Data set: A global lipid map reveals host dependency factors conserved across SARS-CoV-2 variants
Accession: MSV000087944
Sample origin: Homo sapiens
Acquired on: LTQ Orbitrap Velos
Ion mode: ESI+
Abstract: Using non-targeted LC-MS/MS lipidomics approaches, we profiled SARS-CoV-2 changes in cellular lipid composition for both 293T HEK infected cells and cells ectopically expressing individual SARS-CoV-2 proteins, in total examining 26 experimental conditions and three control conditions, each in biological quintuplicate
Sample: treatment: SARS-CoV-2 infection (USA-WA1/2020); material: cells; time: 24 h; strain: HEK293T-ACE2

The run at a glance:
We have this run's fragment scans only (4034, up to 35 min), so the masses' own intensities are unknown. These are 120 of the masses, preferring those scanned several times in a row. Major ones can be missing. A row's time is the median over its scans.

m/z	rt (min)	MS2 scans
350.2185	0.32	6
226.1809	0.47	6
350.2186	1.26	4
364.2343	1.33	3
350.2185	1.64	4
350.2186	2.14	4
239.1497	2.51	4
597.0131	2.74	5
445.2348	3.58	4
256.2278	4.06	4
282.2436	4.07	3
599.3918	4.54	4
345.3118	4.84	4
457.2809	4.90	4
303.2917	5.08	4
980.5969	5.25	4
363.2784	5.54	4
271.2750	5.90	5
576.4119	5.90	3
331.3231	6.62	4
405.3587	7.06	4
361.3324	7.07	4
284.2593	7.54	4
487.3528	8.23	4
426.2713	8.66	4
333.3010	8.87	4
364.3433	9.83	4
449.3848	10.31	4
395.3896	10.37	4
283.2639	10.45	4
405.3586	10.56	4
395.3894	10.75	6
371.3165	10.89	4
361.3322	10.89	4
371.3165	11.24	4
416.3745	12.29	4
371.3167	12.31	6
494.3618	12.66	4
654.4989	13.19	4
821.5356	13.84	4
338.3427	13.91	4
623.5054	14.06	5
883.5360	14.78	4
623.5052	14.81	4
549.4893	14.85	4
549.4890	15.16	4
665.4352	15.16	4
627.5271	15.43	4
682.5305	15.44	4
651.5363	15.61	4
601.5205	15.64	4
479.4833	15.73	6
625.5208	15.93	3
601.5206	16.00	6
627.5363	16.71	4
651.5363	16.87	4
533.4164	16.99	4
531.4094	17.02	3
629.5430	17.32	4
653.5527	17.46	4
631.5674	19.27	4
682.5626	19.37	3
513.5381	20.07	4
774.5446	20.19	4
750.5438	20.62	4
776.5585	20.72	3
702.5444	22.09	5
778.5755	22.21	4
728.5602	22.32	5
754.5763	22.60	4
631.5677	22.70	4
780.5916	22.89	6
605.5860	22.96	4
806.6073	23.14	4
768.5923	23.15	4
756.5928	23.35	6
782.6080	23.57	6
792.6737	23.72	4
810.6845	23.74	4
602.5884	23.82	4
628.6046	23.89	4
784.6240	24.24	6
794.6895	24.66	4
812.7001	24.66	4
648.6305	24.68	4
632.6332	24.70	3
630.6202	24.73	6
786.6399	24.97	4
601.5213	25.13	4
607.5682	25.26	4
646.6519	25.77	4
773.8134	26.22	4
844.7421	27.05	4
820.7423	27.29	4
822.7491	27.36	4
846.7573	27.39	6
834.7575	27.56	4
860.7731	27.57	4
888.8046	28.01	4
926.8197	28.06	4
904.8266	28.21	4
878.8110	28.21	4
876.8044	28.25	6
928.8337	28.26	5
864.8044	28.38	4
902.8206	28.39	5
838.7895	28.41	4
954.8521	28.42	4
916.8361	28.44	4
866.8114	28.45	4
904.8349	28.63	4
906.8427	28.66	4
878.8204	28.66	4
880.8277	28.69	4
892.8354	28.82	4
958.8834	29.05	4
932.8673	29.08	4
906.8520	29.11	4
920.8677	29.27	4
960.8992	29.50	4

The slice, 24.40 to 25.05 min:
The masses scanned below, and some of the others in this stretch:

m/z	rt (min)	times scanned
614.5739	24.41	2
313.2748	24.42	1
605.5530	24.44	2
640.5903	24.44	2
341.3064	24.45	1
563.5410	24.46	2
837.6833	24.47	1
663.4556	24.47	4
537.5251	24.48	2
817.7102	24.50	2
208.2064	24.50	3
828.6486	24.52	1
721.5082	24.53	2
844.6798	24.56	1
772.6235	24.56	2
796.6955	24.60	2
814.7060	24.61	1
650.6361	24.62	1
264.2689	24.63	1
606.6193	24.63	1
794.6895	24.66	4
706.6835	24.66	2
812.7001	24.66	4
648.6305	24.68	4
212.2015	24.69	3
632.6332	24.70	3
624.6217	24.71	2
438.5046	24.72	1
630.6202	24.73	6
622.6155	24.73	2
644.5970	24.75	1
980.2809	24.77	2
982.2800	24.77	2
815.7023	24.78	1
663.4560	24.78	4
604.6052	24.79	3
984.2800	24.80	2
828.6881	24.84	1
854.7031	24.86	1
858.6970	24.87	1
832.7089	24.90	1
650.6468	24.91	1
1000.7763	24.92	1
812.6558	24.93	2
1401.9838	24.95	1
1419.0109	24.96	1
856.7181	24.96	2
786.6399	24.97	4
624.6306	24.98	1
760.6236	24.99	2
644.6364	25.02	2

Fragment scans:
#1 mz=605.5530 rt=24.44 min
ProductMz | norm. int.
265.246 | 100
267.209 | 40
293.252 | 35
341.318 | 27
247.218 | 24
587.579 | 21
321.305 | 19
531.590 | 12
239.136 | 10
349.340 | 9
Best ion formula, uncertain: C39H73O4+. A better scan would help confirm this. Much of the strong signal is not assigned to this ion.

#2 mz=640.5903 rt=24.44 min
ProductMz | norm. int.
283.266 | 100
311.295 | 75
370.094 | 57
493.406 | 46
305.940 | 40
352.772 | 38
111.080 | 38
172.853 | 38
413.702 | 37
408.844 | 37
Best ion formula, uncertain: C39H78NO5+.

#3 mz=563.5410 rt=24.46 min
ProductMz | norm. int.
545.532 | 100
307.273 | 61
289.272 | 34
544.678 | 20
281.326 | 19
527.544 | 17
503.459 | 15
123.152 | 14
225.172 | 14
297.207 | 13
Best ion formula, uncertain: C37H71O3+. Much of the strong signal is not assigned to this ion.

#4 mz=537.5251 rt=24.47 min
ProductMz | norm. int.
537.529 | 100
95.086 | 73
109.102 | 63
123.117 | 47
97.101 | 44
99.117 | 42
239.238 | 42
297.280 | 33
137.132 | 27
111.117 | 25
Best ion formula, uncertain: C35H69O3+.
Annotated peaks:
- 95.086 C7H11+
- 97.101 C7H13+
- 99.117 C7H15+
- 109.102 C8H13+
- 111.117 C8H15+
- 123.117 C9H15+
- 137.132 C10H17+
- 239.238 C16H31O+
- 297.280 C19H37O2+
- 537.529 C35H69O3+ precursor

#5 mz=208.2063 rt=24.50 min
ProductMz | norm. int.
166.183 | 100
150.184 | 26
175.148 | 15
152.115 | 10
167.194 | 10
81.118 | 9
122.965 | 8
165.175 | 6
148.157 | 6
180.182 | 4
Best ion formula, uncertain: C14H26N+. Much of the strong signal is not assigned to this ion.

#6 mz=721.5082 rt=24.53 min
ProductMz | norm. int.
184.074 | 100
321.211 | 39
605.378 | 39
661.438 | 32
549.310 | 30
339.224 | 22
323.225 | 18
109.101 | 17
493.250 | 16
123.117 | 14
Low-mass fragments fit 123.117 C9H15+, 109.101 C8H13+.

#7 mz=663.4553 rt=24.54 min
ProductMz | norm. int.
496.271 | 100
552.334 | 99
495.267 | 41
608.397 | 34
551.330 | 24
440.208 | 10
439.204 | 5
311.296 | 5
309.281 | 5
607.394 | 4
Likely Tris(2,4-di-tert-butylphenyl)phosphate, CC(C)(C)c1ccc(OP(=O)(Oc2ccc(C(C)(C)C)cc2C(C)(C)C)Oc2ccc(C(C)(C)C)cc2C(C)(C)C)c(C(C)(C)C)c1 (C42H63O4P, [M+H]+).

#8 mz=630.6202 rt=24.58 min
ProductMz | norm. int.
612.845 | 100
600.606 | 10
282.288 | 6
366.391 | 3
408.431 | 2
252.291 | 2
Composition C42H80NO2+; not identified further. A better scan would help confirm this. Much of the strong signal is not assigned to this ion.

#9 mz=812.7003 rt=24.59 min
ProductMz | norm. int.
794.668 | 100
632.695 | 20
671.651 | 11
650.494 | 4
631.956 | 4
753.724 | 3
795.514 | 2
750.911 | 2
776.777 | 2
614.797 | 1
Composition C48H94NO8+; not identified further. Likely class: Sphingolipids. A better scan would help confirm this.
Annotated peaks:
- 794.668 C48H90O8+•

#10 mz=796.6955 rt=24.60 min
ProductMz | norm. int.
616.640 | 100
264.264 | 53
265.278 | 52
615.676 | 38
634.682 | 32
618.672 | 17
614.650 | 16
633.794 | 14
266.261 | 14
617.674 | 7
Likely the lipid HexCer 42:1;O2 (C48H93NO8, [M+H-H2O]+). The selected precursor is its M+2 isotope peak.

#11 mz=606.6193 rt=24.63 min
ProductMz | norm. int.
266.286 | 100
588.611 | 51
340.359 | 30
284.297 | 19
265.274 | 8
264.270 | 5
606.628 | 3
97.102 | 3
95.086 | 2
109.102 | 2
Level 3: related to Cer 40:1;O2, with -O (-15.9949 Da). 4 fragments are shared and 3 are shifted. So [M+H]+ of C40H79NO2. Suggests one oxygen fewer (a deoxy form). The scaffold is a hypothesis.
Annotated peaks:
- 95.086 C7H11+
- 97.102 C7H13+
- 109.102 C8H13+
- 264.270 C18H34N+
- 266.286 C18H36N+
- 284.297 C18H38NO+
- 340.359 C22H46NO+
- 588.611 C40H78NO+ loss of H2O

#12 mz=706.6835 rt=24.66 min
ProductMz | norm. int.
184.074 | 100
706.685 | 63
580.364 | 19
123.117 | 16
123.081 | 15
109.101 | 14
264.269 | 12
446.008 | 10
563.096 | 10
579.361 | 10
Low-mass fragments fit 123.117 C9H15+, 109.101 C8H13+.

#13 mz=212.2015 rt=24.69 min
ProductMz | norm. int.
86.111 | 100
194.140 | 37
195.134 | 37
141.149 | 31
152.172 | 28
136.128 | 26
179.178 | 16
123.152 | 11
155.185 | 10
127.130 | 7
Best ion formula, uncertain: C13H26NO+. Much of the strong signal is not assigned to this ion.

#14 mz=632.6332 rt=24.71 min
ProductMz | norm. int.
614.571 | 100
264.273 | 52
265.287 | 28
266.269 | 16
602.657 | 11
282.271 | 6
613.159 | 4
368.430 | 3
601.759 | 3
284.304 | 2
Composition C42H82NO2+; not identified further. A better scan would help confirm this. Much of the strong signal is not assigned to this ion.

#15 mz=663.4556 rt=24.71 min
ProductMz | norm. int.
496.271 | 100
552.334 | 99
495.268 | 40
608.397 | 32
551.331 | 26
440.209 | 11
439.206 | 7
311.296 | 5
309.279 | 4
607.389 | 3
Likely Tris(2,4-di-tert-butylphenyl)phosphate, CC(C)(C)c1ccc(OP(=O)(Oc2ccc(C(C)(C)C)cc2C(C)(C)C)Oc2ccc(C(C)(C)C)cc2C(C)(C)C)c(C(C)(C)C)c1 (C42H63O4P, [M+H]+).

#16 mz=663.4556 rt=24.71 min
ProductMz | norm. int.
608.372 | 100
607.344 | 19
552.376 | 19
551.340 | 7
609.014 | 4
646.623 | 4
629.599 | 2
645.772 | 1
Composition C42H64O4P+; not identified further. A better scan would help confirm this. Much of the strong signal is not assigned to this ion.

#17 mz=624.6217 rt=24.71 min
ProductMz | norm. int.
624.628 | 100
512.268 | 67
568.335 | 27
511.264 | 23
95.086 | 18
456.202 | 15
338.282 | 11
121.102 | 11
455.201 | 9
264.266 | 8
Best ion formula, uncertain: C40H80NO3+. The selected precursor is its M+2 isotope peak.

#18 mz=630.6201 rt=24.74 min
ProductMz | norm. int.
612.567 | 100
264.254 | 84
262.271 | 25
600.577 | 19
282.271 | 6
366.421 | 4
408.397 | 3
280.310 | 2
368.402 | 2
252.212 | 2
Composition C42H80NO2+; not identified further. A better scan would help confirm this. Much of the strong signal is not assigned to this ion.

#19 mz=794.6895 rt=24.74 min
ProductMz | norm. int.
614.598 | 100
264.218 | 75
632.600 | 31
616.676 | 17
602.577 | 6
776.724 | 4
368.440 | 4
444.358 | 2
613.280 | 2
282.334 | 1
Composition C48H92NO7+; not identified further. Likely class: Sphingolipids. A better scan would help confirm this.
Annotated peaks:
- 264.218 C13H30NO4+
- 602.577 C36H76NO5+ loss of C12H16O2
- 616.676 C43H86N+ loss of C5H6O7
- 632.600 C41H78NO3+ loss of C7H14O4

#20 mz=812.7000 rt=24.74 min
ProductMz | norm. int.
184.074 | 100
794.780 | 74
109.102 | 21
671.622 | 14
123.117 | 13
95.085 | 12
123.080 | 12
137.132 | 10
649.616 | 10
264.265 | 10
Low-mass fragments fit 109.102 C8H13+, 95.085 C7H11+.

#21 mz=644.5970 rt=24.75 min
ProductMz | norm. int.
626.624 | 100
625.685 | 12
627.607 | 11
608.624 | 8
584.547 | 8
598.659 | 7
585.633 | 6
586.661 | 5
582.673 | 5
Reads as inorganic or metal-containing ion.

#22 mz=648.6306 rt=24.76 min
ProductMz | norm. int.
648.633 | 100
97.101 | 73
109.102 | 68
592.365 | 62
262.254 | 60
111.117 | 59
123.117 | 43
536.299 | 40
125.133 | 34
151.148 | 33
Ion C42H82NO3+, likely [M+H]+ of C42H81NO3; structure open.
Annotated peaks:
- 97.101 C7H13+
- 109.102 C8H13+
- 111.117 C8H15+
- 123.117 C9H15+
- 125.133 C9H17+
- 151.148 C11H19+
- 262.254 C18H32N+
- 648.633 C42H82NO3+ precursor

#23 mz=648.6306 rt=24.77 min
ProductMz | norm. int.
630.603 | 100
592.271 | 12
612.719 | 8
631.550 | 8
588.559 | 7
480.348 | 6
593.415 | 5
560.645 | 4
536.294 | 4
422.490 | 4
Composition C42H82NO3+; not identified further. A better scan would help confirm this. Much of the strong signal is not assigned to this ion.

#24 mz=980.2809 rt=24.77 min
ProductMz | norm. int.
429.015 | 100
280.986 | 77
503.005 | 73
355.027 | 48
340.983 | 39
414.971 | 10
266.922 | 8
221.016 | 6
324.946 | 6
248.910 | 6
Reads as siloxane background ion. A better scan would help confirm this.

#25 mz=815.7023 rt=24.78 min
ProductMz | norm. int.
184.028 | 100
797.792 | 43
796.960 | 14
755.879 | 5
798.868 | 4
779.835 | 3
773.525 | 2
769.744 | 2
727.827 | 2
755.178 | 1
Best ion formula, uncertain: C47H96N2O6P+.

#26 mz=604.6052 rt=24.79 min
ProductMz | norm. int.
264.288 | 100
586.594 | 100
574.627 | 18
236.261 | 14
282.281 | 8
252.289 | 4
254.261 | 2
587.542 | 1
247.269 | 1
Composition C40H78NO2+; not identified further. Much of the strong signal is not assigned to this ion.

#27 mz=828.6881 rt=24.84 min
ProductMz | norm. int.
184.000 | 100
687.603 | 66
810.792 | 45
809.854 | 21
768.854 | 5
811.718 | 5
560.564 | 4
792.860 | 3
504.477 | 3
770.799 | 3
Best ion formula, uncertain: C48H95NO7P+. A better scan would help confirm this.

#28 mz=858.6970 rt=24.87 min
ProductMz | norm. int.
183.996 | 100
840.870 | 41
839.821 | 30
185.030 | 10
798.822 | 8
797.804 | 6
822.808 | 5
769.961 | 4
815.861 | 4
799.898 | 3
Ion C49H97NO8P+, likely [M+H]+ of C49H96NO8P; structure open. A better scan would help confirm this.

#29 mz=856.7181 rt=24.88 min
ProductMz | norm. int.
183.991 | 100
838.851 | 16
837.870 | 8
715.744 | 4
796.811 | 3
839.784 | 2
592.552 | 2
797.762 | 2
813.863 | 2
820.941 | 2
Best ion formula, uncertain: C50H99NO7P+. A better scan would help confirm this.

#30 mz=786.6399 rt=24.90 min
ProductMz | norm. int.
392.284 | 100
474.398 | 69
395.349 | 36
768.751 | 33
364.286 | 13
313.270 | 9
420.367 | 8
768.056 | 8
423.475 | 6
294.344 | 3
Best ion formula, uncertain: C45H89NO7P+.

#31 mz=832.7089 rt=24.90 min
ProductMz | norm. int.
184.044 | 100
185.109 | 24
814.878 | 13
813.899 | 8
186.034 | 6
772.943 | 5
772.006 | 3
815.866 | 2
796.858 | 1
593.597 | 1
Best ion formula, uncertain: C48H97NO7P+. The selected precursor is its M+2 isotope peak.

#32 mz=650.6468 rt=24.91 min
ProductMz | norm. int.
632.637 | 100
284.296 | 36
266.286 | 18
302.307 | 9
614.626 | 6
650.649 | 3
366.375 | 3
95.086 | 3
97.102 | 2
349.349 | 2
Tentatively the lipid Cer 42:1;O2 (C42H83NO3, [M+H]+).
Annotated peaks:
- 266.286 C18H36N+
- 284.296 C18H38NO+
- 302.307 C18H40NO2+
- 614.626 C42H80NO+ loss of 2 H2O
- 632.637 C42H82NO2+ loss of H2O
- 650.649 C42H84NO3+ precursor

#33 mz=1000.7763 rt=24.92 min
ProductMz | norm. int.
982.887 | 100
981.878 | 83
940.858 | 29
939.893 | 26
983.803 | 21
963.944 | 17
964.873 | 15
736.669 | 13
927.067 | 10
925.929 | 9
Best ion formula, uncertain: C60H107NO8P+. A better scan would help confirm this. Much of the strong signal is not assigned to this ion.

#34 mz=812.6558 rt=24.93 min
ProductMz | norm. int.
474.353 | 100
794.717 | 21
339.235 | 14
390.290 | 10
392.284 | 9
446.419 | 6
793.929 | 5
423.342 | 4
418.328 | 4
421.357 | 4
Composition C47H91NO7P+; not identified further. A better scan would help confirm this.

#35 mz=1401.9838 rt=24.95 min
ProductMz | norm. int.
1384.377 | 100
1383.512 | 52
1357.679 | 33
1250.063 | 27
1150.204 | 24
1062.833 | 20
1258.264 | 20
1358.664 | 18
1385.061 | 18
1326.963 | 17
Best ion formula, uncertain: C77H143O17P2+. Another ion of the same compound would help confirm this. Much of the strong signal is not assigned to this ion.

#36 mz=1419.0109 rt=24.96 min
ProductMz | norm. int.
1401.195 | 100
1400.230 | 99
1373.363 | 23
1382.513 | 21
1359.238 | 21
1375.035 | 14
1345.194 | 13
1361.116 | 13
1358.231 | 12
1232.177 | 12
Best ion formula, uncertain: C77H146NO17P2+. Much of the strong signal is not assigned to this ion.

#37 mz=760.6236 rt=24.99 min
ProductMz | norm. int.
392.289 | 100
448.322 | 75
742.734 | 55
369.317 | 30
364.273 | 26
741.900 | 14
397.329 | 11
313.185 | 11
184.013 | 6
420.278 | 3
Best ion formula, uncertain: C43H87NO7P+. A better scan would help confirm this.

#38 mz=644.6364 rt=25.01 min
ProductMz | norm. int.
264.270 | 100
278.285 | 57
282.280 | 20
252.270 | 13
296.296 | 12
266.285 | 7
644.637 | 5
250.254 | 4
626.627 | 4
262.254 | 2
Lipid: Cer 43:2;O2 (C43H83NO3, [M+H-H2O]+).
Annotated peaks:
- 250.254 C17H32N+
- 252.270 C17H34N+
- 264.270 C18H34N+
- 266.285 C18H36N+
- 278.285 C19H36N+
- 282.280 C18H36NO+
- 296.296 C19H38NO+
- 644.637 C43H82NO2+ precursor

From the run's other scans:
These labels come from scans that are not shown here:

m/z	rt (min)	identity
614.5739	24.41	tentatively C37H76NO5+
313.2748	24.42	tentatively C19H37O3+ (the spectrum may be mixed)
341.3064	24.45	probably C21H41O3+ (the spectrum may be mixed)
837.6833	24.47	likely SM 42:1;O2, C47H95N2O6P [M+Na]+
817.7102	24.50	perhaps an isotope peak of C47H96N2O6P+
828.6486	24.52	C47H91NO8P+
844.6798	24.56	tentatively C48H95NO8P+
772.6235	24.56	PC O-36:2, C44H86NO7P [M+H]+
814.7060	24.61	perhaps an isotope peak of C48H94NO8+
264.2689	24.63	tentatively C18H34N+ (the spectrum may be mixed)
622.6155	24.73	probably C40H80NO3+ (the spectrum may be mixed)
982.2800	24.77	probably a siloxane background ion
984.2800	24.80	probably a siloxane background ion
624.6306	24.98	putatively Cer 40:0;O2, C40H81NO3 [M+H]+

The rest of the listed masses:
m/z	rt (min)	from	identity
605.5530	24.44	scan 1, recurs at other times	tentatively C39H73O4+ (the spectrum may be mixed) (perhaps background, or a peak's tail)
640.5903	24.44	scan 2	tentatively C39H78NO5+
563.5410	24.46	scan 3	tentatively C37H71O3+ (the spectrum may be mixed)
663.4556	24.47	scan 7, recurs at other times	likely Tris(2,4-di-tert-butylphenyl)phosphate, C42H63O4P [M+H]+, usually a lab contaminant (perhaps background, or a peak's tail)
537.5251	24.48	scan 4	tentatively C35H69O3+
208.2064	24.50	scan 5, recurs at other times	tentatively C14H26N+ (the spectrum may be mixed) (perhaps background, or a peak's tail)
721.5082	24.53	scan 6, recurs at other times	unlabelled (perhaps background, or a peak's tail)
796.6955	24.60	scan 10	perhaps an isotope peak of C48H92NO7+
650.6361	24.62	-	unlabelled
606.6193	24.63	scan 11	probably C40H79NO2 [M+H]+
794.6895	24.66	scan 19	probably C48H92NO7+
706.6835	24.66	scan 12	unlabelled
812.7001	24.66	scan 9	probably C48H94NO8+
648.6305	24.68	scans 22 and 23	probably C42H81NO3 [M+H]+
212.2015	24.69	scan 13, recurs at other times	tentatively C13H26NO+ (the spectrum may be mixed) (perhaps background, or a peak's tail)
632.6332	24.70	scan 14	probably C42H82NO2+ (the spectrum may be mixed)
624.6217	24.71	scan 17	perhaps an isotope peak of C40H80NO3+
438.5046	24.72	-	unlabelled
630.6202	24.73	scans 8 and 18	probably C42H80NO2+ (the spectrum may be mixed)
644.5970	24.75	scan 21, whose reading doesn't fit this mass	unlabelled
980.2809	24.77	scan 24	probably a siloxane background ion
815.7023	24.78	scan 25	tentatively C47H96N2O6P+
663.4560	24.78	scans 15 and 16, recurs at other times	likely Tris(2,4-di-tert-butylphenyl)phosphate, C42H63O4P [M+H]+, usually a lab contaminant (perhaps background, or a peak's tail)
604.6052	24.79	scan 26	probably C40H78NO2+ (the spectrum may be mixed)
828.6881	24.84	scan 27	tentatively C48H95NO7P+
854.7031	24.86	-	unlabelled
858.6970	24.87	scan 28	probably C49H96NO8P [M+H]+
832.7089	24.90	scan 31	perhaps an isotope peak of C48H97NO7P+
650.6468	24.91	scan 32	tentatively Cer 42:1;O2, C42H83NO3 [M+H]+
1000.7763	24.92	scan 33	tentatively C60H107NO8P+ (the spectrum may be mixed)
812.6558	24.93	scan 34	probably C47H91NO7P+
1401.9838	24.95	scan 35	tentatively C77H143O17P2+ (the spectrum may be mixed)
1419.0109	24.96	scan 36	tentatively C77H146NO17P2+ (the spectrum may be mixed)
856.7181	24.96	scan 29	tentatively C50H99NO7P+
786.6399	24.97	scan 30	tentatively C45H89NO7P+
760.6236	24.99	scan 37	tentatively C43H87NO7P+
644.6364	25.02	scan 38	Cer 43:2;O2, C43H83NO3 [M+H-H2O]+